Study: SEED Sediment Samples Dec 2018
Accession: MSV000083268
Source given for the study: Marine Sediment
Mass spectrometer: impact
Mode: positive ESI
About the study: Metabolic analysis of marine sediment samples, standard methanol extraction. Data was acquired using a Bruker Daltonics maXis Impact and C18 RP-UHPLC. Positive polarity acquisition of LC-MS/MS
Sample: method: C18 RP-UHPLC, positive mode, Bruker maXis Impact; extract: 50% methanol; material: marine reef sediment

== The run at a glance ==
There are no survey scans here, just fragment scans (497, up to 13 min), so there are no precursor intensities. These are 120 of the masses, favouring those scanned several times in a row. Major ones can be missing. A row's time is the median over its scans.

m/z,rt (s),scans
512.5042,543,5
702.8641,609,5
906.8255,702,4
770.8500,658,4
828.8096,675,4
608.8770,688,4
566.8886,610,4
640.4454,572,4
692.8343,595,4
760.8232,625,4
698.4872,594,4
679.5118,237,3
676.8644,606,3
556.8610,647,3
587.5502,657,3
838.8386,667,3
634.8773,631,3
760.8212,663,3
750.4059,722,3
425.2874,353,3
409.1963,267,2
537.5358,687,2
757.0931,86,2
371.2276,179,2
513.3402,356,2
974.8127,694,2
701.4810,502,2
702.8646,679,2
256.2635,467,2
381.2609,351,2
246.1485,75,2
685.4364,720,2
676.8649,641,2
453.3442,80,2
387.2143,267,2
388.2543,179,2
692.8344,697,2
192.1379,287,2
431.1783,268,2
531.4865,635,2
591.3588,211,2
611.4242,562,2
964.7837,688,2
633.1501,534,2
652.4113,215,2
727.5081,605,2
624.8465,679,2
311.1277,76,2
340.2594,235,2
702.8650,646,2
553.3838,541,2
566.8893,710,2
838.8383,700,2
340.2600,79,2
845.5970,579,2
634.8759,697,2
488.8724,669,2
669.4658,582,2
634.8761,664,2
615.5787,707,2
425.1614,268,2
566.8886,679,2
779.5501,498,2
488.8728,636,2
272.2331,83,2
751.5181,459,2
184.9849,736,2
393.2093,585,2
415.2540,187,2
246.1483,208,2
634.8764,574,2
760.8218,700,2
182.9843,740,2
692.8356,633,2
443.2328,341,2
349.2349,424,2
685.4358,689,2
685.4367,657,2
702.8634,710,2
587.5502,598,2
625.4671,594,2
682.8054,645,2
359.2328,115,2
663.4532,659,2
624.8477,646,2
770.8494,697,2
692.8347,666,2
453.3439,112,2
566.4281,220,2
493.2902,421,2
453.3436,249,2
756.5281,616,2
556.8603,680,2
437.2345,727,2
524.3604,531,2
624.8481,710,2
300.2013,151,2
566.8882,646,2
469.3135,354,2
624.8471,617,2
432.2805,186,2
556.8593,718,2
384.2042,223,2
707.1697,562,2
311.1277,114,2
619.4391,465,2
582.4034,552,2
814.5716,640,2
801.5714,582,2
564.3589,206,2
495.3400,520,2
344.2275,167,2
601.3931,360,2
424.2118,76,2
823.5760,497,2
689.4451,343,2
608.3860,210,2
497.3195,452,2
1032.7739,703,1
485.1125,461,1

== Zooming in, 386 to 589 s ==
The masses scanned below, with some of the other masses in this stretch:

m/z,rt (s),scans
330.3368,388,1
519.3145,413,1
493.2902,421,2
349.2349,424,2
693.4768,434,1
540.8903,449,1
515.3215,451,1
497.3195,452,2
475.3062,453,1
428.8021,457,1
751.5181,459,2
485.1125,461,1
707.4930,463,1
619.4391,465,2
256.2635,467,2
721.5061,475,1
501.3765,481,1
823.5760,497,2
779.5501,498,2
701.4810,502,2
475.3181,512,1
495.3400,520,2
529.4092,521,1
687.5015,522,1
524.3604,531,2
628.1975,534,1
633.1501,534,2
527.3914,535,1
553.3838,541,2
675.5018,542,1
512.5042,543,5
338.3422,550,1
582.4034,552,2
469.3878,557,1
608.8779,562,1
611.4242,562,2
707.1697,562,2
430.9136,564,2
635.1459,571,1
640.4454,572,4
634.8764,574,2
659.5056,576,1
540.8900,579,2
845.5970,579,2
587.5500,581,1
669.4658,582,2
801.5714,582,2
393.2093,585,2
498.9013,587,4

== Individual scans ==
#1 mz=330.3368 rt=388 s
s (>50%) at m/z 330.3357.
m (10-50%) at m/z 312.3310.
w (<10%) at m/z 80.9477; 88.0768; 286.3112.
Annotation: The ion is C20H44NO2+.

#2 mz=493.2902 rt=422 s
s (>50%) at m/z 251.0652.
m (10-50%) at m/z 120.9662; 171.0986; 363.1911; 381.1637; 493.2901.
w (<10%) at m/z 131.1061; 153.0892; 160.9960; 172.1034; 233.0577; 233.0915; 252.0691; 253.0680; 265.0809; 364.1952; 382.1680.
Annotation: Ion C22H47NaO8P+, likely [M+Na]+ of C22H47O8P; structure open. (p = 0.82).
Peak assignments: 493.2901 C22H47NaO8P+ precursor; 381.1637 C14H31NaO8P+; 363.1911 C15H33NaO6P+; 251.0652 C7H17NaO6P+; 171.0986 C7H16NaO3+

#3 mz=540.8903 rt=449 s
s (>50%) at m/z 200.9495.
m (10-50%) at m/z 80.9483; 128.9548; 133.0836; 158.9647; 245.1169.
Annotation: Likely inorganic or metal-containing ion. (p = 0.65)

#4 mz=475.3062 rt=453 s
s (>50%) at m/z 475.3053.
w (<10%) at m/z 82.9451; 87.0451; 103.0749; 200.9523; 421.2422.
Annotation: Best ion formula, uncertain: C28H43O6+.

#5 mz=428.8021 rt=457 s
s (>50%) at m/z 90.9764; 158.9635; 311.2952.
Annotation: Likely inorganic or metal-containing ion. (p = 0.80)

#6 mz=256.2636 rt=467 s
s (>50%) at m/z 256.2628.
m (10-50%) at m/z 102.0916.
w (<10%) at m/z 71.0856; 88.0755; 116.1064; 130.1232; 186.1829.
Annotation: Likely Palmitamide, CCCCCCCCCCCCCCCC(N)=O or a close isomer (C16H33NO, [M+H]+). (p = 0.75). Likely class: Fatty Acyls.
Peak assignments: 256.2628 C16H34NO+ precursor; 130.1232 C7H16NO+; 116.1064 C6H14NO+; 102.0916 C5H12NO+; 88.0755 C4H10NO+; 71.0856 C5H11+

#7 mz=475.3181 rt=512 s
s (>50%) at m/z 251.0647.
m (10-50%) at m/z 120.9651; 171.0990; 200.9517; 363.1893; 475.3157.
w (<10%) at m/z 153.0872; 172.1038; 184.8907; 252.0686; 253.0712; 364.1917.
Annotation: Ion C23H49NaO6P+, likely [M+Na]+ of C23H49O6P; structure open. (p = 0.79). Likely class: Organic phosphoric acids and derivatives.
Peak assignments: 475.3157 C23H49NaO6P+ precursor; 363.1893 C15H33NaO6P+; 251.0647 C7H17NaO6P+; 171.0990 C7H16NaO3+

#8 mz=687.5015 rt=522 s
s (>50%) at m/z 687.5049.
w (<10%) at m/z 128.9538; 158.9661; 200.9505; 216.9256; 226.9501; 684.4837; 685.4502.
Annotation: Likely inorganic or metal-containing ion. (p = 0.80)

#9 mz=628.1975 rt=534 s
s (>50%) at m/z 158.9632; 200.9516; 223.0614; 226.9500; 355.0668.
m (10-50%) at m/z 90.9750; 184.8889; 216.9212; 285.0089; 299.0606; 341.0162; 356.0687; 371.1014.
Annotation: Likely siloxane background ion. (p = 0.95)

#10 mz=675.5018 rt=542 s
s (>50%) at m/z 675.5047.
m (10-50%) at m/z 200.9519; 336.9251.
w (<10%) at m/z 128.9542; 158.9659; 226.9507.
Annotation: Likely inorganic or metal-containing ion. (p = 0.80)

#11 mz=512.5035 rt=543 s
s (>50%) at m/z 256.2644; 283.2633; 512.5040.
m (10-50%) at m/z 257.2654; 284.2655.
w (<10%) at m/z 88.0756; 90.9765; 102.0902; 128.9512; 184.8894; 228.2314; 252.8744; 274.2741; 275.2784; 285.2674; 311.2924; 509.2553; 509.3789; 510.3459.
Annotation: The ion is C32H66NO3+. This scan alone may not settle the call.

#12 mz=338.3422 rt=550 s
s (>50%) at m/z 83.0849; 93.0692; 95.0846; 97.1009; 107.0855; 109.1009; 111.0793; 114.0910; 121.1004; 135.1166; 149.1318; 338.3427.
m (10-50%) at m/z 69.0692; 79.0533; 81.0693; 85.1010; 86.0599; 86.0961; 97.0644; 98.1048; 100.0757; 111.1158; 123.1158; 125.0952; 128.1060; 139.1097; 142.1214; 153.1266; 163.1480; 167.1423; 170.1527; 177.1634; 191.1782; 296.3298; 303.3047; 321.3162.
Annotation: Ion C22H44NO+, likely [M+H]+ of C22H43NO; structure open. (p = 0.96). Likely class: Fatty Acyls.
Peak assignments: 338.3427 C22H44NO+ precursor; 303.3047 C22H39+ (H2O + NH3 lost); 296.3298 C20H42N+ (C2H2O lost); 177.1634 C13H21+; 170.1527 C10H20NO+; 167.1423 C11H19O+; 163.1480 C12H19+; 153.1266 C10H17O+; 149.1318 C11H17+; 135.1166 C10H15+; 128.1060 C7H14NO+; 125.0952 C8H13O+; 123.1158 C9H15+; 121.1004 C9H13+; 114.0910 C6H12NO+; 111.1158 C8H15+; 111.0793 C7H11O+; 109.1009 C8H13+; 107.0855 C8H11+; 100.0757 C5H10NO+; 97.1009 C7H13+; 97.0644 C6H9O+; 95.0846 C7H11+; 93.0692 C7H9+; 86.0961 C5H12N+; 86.0599 C4H8NO+; 85.1010 C6H13+; 83.0849 C6H11+; 81.0693 C6H9+; 79.0533 C6H7+; 69.0692 C5H9+

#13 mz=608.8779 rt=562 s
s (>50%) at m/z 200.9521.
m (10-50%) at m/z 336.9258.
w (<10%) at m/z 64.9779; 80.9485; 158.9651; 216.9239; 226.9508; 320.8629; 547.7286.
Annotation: Likely inorganic or metal-containing ion. (p = 0.80)

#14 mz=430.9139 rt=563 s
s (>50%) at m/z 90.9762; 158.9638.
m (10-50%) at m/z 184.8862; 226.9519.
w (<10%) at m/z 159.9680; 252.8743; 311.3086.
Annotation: Likely salt cluster ion. (p = 0.84)

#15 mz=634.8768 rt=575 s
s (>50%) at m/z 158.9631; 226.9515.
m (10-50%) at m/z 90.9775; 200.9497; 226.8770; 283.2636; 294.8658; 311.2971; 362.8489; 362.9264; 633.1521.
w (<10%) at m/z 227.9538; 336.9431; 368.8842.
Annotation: Likely salt cluster ion. (p = 0.80)

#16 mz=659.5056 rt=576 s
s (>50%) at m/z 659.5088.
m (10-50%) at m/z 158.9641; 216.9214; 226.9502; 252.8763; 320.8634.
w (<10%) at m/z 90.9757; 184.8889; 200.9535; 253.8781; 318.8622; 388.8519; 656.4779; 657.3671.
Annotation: Likely inorganic or metal-containing ion. (p = 0.80)

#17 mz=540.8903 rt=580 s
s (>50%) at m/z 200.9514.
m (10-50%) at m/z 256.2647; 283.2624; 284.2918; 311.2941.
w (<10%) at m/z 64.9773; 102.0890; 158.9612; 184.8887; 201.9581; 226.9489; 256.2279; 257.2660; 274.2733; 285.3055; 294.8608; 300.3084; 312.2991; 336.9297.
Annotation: Likely inorganic or metal-containing ion. (p = 0.80)

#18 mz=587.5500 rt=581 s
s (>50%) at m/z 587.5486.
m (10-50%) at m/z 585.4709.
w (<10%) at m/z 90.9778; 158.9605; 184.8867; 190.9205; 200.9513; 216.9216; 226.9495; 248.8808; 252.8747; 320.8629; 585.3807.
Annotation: Likely inorganic or metal-containing ion. (p = 0.80)

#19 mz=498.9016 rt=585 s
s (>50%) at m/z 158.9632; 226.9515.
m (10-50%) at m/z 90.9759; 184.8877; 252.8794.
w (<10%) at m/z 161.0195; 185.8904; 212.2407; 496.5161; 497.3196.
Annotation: Likely salt cluster ion. (p = 0.96)

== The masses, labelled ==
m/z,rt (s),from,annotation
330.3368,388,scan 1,probably C20H44NO2+
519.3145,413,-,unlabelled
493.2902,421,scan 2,probably C22H47O8P [M+Na]+
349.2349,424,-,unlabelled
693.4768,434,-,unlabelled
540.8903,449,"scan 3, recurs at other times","probably an inorganic or metal-containing ion (perhaps background, or a peak's tail)"
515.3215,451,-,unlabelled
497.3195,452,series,"likely a PEG-type polymer or detergent, in a series 44.026 Da apart in neutral mass"
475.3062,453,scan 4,"tentatively C28H43O6+, in a PEG-type series, so probably a contaminant"
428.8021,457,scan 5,probably an inorganic or metal-containing ion
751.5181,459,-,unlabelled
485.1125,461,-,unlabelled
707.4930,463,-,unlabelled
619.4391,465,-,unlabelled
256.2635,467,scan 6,"likely Palmitamide or an isomer, C16H33NO [M+H]+, usually a lab contaminant"
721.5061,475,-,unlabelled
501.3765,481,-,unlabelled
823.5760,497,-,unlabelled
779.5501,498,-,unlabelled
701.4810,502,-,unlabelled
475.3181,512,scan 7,probably C23H49O6P [M+Na]+
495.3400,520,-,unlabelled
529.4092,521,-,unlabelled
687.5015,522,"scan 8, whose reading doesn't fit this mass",unlabelled
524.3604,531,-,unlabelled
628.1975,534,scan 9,probably a siloxane background ion
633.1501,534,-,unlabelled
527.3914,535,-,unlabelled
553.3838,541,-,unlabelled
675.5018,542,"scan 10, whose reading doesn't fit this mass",unlabelled
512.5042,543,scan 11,probably C32H66NO3+
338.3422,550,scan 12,probably C22H43NO [M+H]+
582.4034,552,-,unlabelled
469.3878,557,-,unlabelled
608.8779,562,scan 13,probably an inorganic or metal-containing ion
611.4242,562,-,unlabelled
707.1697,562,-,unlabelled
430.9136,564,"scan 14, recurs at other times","probably a salt cluster ion (perhaps background, or a peak's tail)"
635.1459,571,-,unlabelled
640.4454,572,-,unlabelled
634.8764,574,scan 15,probably a salt cluster ion
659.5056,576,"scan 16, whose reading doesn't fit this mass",unlabelled
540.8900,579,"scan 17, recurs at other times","probably an inorganic or metal-containing ion (perhaps background, or a peak's tail)"
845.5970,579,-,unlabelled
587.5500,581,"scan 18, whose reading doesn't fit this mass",unlabelled
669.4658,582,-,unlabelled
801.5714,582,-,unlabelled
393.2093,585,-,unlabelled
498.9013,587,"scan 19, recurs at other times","probably a salt cluster ion (perhaps background, or a peak's tail)"